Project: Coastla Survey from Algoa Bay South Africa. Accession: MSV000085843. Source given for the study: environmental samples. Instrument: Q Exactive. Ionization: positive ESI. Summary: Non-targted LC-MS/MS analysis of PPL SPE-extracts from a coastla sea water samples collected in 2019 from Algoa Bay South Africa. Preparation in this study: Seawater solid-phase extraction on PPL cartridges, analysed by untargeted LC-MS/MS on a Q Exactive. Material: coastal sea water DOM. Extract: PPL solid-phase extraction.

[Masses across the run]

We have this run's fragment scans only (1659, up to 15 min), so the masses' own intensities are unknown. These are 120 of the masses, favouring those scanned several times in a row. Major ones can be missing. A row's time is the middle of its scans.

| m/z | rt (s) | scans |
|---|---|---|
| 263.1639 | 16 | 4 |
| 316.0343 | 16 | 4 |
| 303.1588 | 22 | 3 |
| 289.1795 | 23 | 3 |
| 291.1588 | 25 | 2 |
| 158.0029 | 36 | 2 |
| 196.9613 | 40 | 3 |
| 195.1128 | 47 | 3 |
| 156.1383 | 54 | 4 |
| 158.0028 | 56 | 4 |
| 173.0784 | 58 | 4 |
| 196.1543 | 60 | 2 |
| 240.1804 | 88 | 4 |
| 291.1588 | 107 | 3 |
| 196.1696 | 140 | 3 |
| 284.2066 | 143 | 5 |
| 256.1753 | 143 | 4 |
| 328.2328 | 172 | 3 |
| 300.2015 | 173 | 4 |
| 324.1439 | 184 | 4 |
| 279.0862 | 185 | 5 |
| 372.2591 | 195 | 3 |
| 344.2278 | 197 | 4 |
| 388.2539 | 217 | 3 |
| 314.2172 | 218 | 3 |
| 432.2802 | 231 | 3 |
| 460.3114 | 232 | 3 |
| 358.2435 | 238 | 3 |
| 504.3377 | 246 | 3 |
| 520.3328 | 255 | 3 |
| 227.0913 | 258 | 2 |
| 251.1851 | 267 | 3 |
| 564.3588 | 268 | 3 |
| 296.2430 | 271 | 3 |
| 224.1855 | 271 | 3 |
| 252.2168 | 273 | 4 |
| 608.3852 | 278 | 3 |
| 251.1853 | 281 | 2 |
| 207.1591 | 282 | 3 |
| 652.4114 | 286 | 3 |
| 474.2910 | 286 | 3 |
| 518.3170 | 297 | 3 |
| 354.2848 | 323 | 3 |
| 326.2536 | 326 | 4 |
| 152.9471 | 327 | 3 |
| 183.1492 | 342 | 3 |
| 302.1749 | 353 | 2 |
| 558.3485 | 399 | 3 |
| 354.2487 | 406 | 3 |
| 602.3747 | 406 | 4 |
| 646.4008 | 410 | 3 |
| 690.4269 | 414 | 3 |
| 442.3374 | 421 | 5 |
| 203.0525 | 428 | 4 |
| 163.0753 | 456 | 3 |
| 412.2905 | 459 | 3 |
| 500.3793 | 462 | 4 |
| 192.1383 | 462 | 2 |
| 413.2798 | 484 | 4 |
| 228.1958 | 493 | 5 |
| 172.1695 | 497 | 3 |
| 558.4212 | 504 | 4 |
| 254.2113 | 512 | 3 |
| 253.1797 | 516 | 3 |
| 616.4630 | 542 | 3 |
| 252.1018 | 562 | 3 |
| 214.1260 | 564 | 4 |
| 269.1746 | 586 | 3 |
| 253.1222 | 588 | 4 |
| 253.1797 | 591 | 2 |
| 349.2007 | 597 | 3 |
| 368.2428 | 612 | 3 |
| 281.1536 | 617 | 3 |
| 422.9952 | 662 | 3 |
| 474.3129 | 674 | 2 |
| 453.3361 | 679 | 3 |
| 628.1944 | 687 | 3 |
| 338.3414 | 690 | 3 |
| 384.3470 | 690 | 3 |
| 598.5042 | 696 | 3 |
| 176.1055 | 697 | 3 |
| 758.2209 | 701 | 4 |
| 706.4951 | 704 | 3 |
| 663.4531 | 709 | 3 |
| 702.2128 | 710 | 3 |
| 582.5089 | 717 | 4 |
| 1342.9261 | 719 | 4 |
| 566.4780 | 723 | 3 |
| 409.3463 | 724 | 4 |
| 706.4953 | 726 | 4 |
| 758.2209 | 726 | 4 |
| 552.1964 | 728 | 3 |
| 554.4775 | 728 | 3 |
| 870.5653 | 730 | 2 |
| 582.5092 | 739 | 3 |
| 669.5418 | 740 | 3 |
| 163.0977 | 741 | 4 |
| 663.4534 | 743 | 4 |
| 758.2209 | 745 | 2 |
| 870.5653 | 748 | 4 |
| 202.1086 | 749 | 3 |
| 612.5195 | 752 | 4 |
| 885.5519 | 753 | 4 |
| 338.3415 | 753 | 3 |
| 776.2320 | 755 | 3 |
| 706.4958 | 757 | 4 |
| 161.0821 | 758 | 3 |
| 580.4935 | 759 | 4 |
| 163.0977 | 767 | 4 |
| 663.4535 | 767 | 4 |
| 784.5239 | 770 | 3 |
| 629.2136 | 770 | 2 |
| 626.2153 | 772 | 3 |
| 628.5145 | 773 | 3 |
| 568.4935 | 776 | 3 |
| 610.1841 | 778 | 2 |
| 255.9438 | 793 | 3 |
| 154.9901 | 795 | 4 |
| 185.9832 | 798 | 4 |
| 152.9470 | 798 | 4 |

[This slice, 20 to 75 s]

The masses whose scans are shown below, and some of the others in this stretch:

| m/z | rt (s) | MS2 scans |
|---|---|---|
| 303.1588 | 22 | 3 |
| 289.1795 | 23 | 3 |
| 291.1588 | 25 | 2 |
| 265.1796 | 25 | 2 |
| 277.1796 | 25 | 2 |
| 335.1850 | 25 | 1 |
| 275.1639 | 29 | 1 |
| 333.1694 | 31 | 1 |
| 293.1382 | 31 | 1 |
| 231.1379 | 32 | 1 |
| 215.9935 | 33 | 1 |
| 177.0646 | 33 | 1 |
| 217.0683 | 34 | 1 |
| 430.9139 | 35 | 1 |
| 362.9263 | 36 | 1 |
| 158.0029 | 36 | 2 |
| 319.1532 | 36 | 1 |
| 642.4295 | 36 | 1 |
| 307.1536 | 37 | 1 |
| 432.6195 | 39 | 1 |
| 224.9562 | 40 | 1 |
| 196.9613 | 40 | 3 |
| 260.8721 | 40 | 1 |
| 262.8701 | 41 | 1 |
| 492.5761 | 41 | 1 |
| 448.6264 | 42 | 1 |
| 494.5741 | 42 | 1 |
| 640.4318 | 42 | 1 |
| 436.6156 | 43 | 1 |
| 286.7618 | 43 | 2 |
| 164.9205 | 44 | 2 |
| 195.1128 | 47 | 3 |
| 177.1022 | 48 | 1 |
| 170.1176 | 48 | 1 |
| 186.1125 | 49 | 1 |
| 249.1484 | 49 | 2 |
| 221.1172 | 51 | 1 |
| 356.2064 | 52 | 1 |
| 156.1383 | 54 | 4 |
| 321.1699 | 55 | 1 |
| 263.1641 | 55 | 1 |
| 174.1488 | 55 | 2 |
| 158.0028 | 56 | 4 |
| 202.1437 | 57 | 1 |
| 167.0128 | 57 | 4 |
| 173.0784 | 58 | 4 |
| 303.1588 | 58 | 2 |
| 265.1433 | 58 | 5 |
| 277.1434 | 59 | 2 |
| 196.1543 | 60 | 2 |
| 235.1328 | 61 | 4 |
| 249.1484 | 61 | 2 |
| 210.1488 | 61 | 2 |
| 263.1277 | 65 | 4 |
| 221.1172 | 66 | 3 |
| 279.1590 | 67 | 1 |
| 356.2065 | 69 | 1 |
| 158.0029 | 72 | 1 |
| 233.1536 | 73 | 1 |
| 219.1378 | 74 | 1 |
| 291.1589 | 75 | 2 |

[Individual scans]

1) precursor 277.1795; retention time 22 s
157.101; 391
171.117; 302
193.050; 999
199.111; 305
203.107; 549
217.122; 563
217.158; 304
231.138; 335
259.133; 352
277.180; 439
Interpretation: Ion formula C17H25O3+; adduct and structure open. Confidence 1.00.
Peaks: 157.101 C12H13+ (loss of C5H12O3) | 171.117 C13H15+ (loss of C4H10O3) | 199.111 C14H15O+ | 203.107 C13H15O2+ (loss of C4H10O) | 217.122 C14H17O2+ (loss of C3H8O) | 217.158 C15H21O+ (loss of C2H4O2) | 231.138 C15H19O2+ (loss of C2H6O) | 277.180 precursor

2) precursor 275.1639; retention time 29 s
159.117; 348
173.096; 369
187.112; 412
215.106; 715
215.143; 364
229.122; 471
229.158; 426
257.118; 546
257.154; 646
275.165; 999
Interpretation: Ion formula C17H23O3+; adduct and structure open. Confidence 0.99.
Peaks: 159.117 C12H15+ (loss of C5H8O3) | 173.096 C12H13O+ (loss of C5H10O2) | 187.112 C13H15O+ (loss of C4H8O2) | 215.143 C15H19O+ (loss of C2H4O2) | 257.154 C17H21O2+ (loss of H2O) | 275.165 precursor

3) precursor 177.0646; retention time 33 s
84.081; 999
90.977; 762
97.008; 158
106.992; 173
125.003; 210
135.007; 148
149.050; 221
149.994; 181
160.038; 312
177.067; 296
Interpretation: Neutral losses: NH3 to 160.038. Fragments with one fitting formula: 84.081 C5H10N+. Possible markers: 84.081 (lysine or pipecolate immonium). No confident formula. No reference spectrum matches.

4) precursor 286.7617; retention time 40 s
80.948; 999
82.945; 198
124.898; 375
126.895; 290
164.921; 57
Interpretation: Likely inorganic or metal-containing ion. Confidence 0.80.

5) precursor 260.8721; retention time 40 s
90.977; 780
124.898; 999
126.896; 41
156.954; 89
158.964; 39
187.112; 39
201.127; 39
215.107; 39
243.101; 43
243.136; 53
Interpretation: Likely inorganic or metal-containing ion. Confidence 0.80.

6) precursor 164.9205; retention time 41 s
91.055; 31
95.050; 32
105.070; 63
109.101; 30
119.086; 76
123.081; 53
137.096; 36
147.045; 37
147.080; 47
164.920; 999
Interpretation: No confident formula. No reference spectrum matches.

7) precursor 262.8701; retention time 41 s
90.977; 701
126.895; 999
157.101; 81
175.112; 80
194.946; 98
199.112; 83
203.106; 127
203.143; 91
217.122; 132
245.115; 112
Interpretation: Likely inorganic or metal-containing ion. A better scan would help confirm this. Confidence 0.78.

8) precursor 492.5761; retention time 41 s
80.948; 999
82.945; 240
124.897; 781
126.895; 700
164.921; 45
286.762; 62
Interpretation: Likely inorganic or metal-containing ion. Confidence 0.80.

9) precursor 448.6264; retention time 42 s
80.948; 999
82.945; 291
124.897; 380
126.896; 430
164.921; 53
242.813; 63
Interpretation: Likely inorganic or metal-containing ion. Confidence 0.80.

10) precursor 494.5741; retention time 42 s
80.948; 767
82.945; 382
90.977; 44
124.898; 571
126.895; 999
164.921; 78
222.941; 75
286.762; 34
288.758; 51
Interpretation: Likely inorganic or metal-containing ion. Confidence 0.80.

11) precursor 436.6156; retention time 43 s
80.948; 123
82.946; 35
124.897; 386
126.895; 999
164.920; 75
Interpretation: Likely inorganic or metal-containing ion. Confidence 0.65.

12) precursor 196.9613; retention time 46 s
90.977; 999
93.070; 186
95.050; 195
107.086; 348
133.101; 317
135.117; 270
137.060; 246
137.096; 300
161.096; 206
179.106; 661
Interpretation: Likely inorganic or metal-containing ion. A better scan would help confirm this. Confidence 0.78.

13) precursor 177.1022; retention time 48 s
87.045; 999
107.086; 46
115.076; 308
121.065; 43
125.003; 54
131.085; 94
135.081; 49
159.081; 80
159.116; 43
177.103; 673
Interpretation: Fragments with one fitting formula: 131.085 C10H11+. No confident formula. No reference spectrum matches.

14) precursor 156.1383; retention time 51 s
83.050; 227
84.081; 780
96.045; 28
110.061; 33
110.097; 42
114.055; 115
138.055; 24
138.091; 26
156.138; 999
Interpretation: [M+H]+ of C9H17NO; best candidate, uncertain: Triacetonamine, CC1(C)CC(=O)CC(C)(C)N1. Confidence 0.63.
Possible structures for C9H17NO [M+H]+ (probability): Triacetonamine, CC1(C)CC(=O)CC(C)(C)N1: 63% | 8-amino-2-methyloct-2-en-4-one, CC(C)=CC(=O)CCCCN: 7% | other: 30%
Peaks: 83.050 C5H7O+ (loss of C4H11N) | 84.081 C5H10N+ (loss of C4H8O) | 110.097 C7H12N+ (loss of C2H6O) | 156.138 precursor

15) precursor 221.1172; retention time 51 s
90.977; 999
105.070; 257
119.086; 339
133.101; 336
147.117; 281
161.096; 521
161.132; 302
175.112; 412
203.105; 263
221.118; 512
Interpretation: Ion formula C13H17O3+; adduct and structure open. Confidence 1.00.
Peaks: 105.070 C8H9+ (loss of C5H8O3) | 119.086 C9H11+ (loss of C4H6O3) | 133.101 C10H13+ (loss of C3H4O3) | 147.117 C11H15+ (loss of C2H2O3) | 161.096 C11H13O+ (loss of C2H4O2) | 175.112 C12H15O+ (loss of CH2O2) | 221.118 precursor

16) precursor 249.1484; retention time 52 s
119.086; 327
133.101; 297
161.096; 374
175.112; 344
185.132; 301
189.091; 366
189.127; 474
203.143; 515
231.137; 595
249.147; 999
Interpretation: Neutral losses: H2O to 231.137, CH2O2 to 203.143, C2H4O2 to 189.127, CH2O2 + H2O to 185.132. Fragments with one fitting formula: 161.096 C11H13O+, 133.101 C10H13+, 119.086 C9H11+. No confident formula. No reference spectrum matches.

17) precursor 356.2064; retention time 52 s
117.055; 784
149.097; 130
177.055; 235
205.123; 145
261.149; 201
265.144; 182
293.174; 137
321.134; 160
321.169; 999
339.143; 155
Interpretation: C18H30NO6+; most likely C18H26O6 as [M+NH4]+. No structure assigned. Confidence 0.88.
Peaks: 117.055 C5H9O3+ | 149.097 C10H13O+ | 177.055 C10H9O3+ | 205.123 C13H17O2+ (loss of C5H13NO4) | 261.149 C16H21O3+ | 265.144 C15H21O4+ (loss of C3H9NO2) | 321.169 C18H25O5+ (loss of H2O + NH3)

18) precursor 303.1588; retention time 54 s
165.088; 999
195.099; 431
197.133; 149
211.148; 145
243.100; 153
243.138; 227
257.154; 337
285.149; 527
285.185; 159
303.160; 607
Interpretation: Best ion formula, uncertain: C18H23O4+. Confidence 0.82.
Peaks: 197.133 C15H17+ (loss of C3H6O4) | 211.148 C16H19+ (loss of C2H4O4) | 243.138 C16H19O2+ (loss of C2H4O2) | 257.154 C17H21O2+ (loss of CH2O2) | 285.149 C18H21O3+ (loss of H2O) | 303.160 precursor

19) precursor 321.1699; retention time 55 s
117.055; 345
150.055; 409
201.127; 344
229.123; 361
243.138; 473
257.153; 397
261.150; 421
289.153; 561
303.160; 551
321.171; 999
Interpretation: Ion formula C18H25O5+; adduct and structure open. Confidence 0.99.
Peaks: 117.055 C5H9O3+ | 201.127 C14H17O+ (loss of C4H8O4) | 229.123 C15H17O2+ (loss of C3H8O3) | 243.138 C16H19O2+ (loss of C2H6O3) | 257.153 C17H21O2+ (loss of CH2O2 + H2O) | 261.150 C16H21O3+ (loss of C2H4O2) | 303.160 C18H23O4+ (loss of H2O) | 321.171 precursor

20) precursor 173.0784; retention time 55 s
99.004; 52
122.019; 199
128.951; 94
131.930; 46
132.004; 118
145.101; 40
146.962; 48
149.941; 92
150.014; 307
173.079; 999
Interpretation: Best ion formula, uncertain: C6H14NaO4+. A better scan would help confirm this.

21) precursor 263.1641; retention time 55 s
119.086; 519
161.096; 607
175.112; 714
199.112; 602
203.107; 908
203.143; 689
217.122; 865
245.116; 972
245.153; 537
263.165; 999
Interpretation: Ion formula C16H23O3+; adduct and structure open. Confidence 1.00.
Peaks: 119.086 C9H11+ (loss of C7H12O3) | 161.096 C11H13O+ (loss of C5H10O2) | 175.112 C12H15O+ (loss of C4H8O2) | 199.112 C14H15O+ | 203.107 C13H15O2+ (loss of C3H8O) | 203.143 C14H19O+ (loss of C2H4O2) | 217.122 C14H17O2+ (loss of C2H6O) | 245.153 C16H21O2+ (loss of H2O) | 263.165 precursor

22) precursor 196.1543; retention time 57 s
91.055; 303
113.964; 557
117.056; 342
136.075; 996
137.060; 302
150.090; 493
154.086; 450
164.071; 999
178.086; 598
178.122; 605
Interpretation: Best ion formula, uncertain: C8H22NO4+. This spectrum alone may not be enough to confirm it. Much of the strong signal is not assigned to this ion.

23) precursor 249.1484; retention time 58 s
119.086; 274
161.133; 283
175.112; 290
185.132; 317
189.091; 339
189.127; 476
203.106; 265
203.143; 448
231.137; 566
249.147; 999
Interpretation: Neutral losses: H2O to 231.137, CH2O2 to 203.143, C2H4O2 to 189.127, CH2O2 + H2O to 185.132. Fragments with one fitting formula: 161.133 C12H17+, 119.086 C9H11+. No confident formula. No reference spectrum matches.

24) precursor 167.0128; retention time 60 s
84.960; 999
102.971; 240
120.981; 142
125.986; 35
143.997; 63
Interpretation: Likely inorganic or metal-containing ion. Confidence 0.80.

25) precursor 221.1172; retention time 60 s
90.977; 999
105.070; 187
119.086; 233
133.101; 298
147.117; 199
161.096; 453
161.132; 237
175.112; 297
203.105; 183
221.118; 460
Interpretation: Ion formula C13H17O3+; adduct and structure open. Confidence 1.00.
Peaks: 105.070 C8H9+ (loss of C5H8O3) | 119.086 C9H11+ (loss of C4H6O3) | 133.101 C10H13+ (loss of C3H4O3) | 147.117 C11H15+ (loss of C2H2O3) | 161.096 C11H13O+ (loss of C2H4O2) | 175.112 C12H15O+ (loss of CH2O2) | 221.118 precursor

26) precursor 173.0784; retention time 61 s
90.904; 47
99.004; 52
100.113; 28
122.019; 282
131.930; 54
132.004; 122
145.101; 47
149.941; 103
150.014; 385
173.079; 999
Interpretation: Best ion formula, uncertain: C6H14NaO4+. A better scan would help confirm this.

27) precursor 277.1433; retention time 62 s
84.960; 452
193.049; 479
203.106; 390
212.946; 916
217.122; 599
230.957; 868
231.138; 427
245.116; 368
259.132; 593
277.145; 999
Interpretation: Ion formula C16H21O4+; adduct and structure open. Confidence 0.99.
Peaks: 193.049 C10H9O4+ (loss of C6H12) | 217.122 C14H17O2+ (loss of C2H4O2) | 231.138 C15H19O2+ (loss of CH2O2) | 277.145 precursor

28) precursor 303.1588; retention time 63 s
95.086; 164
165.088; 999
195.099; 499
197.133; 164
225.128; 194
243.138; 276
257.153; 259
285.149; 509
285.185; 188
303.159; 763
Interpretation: Best ion formula, uncertain: C18H23O4+. Confidence 0.82.
Peaks: 95.086 C7H11+ | 197.133 C15H17+ (loss of C3H6O4) | 225.128 C16H17O+ (loss of C2H6O3) | 243.138 C16H19O2+ (loss of C2H4O2) | 285.149 C18H21O3+ (loss of H2O) | 303.159 precursor

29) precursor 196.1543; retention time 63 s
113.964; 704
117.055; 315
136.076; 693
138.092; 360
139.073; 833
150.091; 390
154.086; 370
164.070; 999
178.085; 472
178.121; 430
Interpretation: Best ion formula, uncertain: C8H22NO4+. This spectrum alone may not be enough to confirm it.

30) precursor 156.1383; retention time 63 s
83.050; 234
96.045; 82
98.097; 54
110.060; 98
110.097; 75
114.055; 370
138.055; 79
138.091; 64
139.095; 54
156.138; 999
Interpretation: C9H18NO+; most likely C9H17NO as [M+H]+. No structure assigned.

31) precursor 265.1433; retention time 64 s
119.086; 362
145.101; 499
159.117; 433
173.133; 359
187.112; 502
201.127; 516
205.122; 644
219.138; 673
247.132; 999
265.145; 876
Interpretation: Ion formula C15H21O4+; adduct and structure open. Confidence 1.00.
Peaks: 119.086 C9H11+ (loss of C6H10O4) | 145.101 C11H13+ (loss of C4H8O4) | 159.117 C12H15+ (loss of C3H6O4) | 173.133 C13H17+ (loss of C2H4O4) | 187.112 C13H15O+ (loss of C2H6O3) | 201.127 C14H17O+ (loss of CH2O2 + H2O) | 205.122 C13H17O2+ (loss of C2H4O2) | 219.138 C14H19O2+ (loss of CH2O2) | 265.145 precursor

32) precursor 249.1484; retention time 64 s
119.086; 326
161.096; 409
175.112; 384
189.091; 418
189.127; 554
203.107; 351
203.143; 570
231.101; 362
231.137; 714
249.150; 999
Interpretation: C15H21O3+; most likely C15H20O3 as [M+H]+. No structure assigned. Confidence 0.80. Class: Prenol lipids.
Peaks: 119.086 C9H11+ (loss of C6H10O3) | 161.096 C11H13O+ (loss of C4H8O2) | 175.112 C12H15O+ (loss of C3H6O2) | 189.091 C12H13O2+ (loss of C3H8O) | 189.127 C13H17O+ (loss of C2H4O2) | 203.107 C13H15O2+ (loss of C2H6O) | 203.143 C14H19O+ (loss of CH2O2) | 249.150 precursor

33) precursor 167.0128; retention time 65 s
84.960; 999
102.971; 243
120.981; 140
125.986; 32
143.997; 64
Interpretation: Likely inorganic or metal-containing ion. Confidence 0.80.

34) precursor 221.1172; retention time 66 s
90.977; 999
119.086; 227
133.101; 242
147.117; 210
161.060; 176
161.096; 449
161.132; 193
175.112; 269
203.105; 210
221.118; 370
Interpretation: Ion formula C13H17O3+; adduct and structure open. Confidence 1.00.
Peaks: 119.086 C9H11+ (loss of C4H6O3) | 133.101 C10H13+ (loss of C3H4O3) | 147.117 C11H15+ (loss of C2H2O3) | 161.060 C10H9O2+ (loss of C3H8O) | 161.096 C11H13O+ (loss of C2H4O2) | 175.112 C12H15O+ (loss of CH2O2) | 221.118 precursor

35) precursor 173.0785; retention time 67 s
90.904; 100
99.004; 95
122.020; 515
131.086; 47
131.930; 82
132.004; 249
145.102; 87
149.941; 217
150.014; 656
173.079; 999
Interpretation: Best ion formula, uncertain: C6H14NaO4+. Much of the strong signal is not assigned to this ion.

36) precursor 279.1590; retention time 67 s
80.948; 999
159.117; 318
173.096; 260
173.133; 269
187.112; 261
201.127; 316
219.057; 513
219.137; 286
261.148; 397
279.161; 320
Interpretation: C16H23O4+; most likely C16H22O4 as [M+H]+. No structure assigned. Confidence 0.93.
Peaks: 159.117 C12H15+ (loss of C4H8O4) | 173.096 C12H13O+ (loss of C4H10O3) | 173.133 C13H17+ (loss of C3H6O4) | 187.112 C13H15O+ (loss of C3H8O3) | 201.127 C14H17O+ (loss of C2H6O3) | 279.161 precursor

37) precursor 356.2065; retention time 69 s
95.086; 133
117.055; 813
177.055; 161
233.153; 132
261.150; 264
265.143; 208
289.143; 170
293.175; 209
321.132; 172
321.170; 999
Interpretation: C18H30NO6+; most likely C18H26O6 as [M+NH4]+. No structure assigned. Confidence 0.88.
Peaks: 95.086 C7H11+ | 117.055 C5H9O3+ | 177.055 C10H9O3+ | 293.175 C17H25O4+ (loss of CH5NO2) | 321.170 C18H25O5+ (loss of H2O + NH3)

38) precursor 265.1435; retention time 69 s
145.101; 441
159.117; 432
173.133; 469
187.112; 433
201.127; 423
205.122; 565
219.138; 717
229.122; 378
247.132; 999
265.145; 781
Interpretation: C15H21O4+; most likely C15H20O4 as [M+H]+. No structure assigned. Confidence 0.84.
Possible structures for C15H20O4 [M+H]+ (probability): CC(C(=O)O)=C1CCC2(C)CCC(=O)C(C)C2C1=O: 35% | other: 65%
Peaks: 145.101 C11H13+ (loss of C4H8O4) | 159.117 C12H15+ (loss of C3H6O4) | 173.133 C13H17+ (loss of C2H4O4) | 187.112 C13H15O+ (loss of C2H6O3) | 201.127 C14H17O+ (loss of CH2O2 + H2O) | 205.122 C13H17O2+ (loss of C2H4O2) | 219.138 C14H19O2+ (loss of CH2O2) | 229.122 C15H17O2+ (loss of 2 H2O) | 265.145 precursor

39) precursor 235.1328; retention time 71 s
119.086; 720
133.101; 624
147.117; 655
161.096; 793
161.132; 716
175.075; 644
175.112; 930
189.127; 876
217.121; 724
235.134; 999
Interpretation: Neutral losses: CH2O2 to 189.127, C2H4O2 to 175.112, C2H2O3 to 161.132. Fragments with one fitting formula: 161.132 C12H17+, 161.096 C11H13O+, 147.117 C11H15+, 133.101 C10H13+, 119.086 C9H11+. No confident formula. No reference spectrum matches.

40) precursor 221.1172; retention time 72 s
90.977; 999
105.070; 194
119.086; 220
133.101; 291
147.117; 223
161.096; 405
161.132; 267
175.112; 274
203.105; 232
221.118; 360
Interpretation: Ion formula C13H17O3+; adduct and structure open. Confidence 1.00.
Peaks: 105.070 C8H9+ (loss of C5H8O3) | 119.086 C9H11+ (loss of C4H6O3) | 133.101 C10H13+ (loss of C3H4O3) | 147.117 C11H15+ (loss of C2H2O3) | 161.096 C11H13O+ (loss of C2H4O2) | 175.112 C12H15O+ (loss of CH2O2) | 221.118 precursor

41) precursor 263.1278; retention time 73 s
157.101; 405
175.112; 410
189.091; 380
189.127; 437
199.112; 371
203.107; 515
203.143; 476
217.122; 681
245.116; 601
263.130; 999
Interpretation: Neutral losses: CH2O2 to 217.122, C2H4O2 to 203.107, CH2O2 + H2O to 199.112. Fragments with one fitting formula: 157.101 C12H13+. No confident formula. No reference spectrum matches.

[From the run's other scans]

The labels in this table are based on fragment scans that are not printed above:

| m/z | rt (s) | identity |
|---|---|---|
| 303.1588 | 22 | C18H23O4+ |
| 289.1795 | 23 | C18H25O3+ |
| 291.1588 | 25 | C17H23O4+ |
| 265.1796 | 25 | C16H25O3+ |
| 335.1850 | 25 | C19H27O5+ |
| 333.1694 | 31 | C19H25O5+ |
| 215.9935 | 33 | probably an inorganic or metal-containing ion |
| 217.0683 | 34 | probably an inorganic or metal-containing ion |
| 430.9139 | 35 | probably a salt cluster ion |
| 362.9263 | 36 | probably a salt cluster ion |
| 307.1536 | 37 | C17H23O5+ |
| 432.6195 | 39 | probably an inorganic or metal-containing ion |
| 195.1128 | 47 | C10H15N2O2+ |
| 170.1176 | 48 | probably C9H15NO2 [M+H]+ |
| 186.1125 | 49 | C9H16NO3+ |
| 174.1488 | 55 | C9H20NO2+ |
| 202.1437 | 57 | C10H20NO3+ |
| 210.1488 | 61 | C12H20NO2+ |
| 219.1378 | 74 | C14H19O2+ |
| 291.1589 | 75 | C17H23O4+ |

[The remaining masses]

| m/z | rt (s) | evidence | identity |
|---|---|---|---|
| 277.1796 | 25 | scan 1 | C17H25O3+ |
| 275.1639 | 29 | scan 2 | C17H23O3+ |
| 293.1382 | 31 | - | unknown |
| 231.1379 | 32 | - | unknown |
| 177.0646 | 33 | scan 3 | unknown |
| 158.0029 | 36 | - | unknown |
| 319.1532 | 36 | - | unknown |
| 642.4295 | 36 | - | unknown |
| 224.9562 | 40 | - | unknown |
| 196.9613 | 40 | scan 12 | probably an inorganic or metal-containing ion |
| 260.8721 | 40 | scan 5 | probably an inorganic or metal-containing ion |
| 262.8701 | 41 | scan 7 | probably an inorganic or metal-containing ion |
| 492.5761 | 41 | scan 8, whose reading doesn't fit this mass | unknown |
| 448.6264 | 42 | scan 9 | probably an inorganic or metal-containing ion |
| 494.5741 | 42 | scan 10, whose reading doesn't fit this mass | unknown |
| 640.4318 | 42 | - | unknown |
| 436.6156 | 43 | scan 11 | probably an inorganic or metal-containing ion |
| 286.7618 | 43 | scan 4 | probably an inorganic or metal-containing ion |
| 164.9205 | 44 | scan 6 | unknown |
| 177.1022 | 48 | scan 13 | unknown |
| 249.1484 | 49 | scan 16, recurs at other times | unknown (perhaps background, or a peak's tail) |
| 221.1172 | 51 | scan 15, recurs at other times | C13H17O3+ (perhaps background, or a peak's tail) |
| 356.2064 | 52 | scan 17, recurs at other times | probably C18H26O6 [M+NH4]+ (perhaps background, or a peak's tail) |
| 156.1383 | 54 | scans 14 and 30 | tentatively Triacetonamine, C9H17NO [M+H]+, usually a lab contaminant |
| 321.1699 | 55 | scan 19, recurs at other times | C18H25O5+ (perhaps background, or a peak's tail) |
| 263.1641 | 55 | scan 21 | C16H23O3+ |
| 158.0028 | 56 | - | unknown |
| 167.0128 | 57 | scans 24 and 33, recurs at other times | probably an inorganic or metal-containing ion (perhaps background, or a peak's tail) |
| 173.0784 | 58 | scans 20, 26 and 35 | tentatively C6H14NaO4+ |
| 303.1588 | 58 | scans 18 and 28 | tentatively C18H23O4+ |
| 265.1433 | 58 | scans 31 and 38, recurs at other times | probably C15H20O4 [M+H]+ (perhaps background, or a peak's tail) |
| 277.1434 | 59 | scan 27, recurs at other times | C16H21O4+ (perhaps background, or a peak's tail) |
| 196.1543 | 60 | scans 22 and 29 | tentatively C8H22NO4+ (the spectrum may be mixed) |
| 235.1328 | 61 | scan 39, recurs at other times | unknown (perhaps background, or a peak's tail) |
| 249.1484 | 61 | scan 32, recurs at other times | probably C15H20O3 [M+H]+ (perhaps background, or a peak's tail) |
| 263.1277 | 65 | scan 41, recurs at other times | unknown (perhaps background, or a peak's tail) |
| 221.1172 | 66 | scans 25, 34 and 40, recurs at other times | C13H17O3+ (perhaps background, or a peak's tail) |
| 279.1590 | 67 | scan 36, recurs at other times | probably C16H22O4 [M+H]+ (perhaps background, or a peak's tail) |
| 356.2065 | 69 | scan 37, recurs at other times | probably C18H26O6 [M+NH4]+ (perhaps background, or a peak's tail) |
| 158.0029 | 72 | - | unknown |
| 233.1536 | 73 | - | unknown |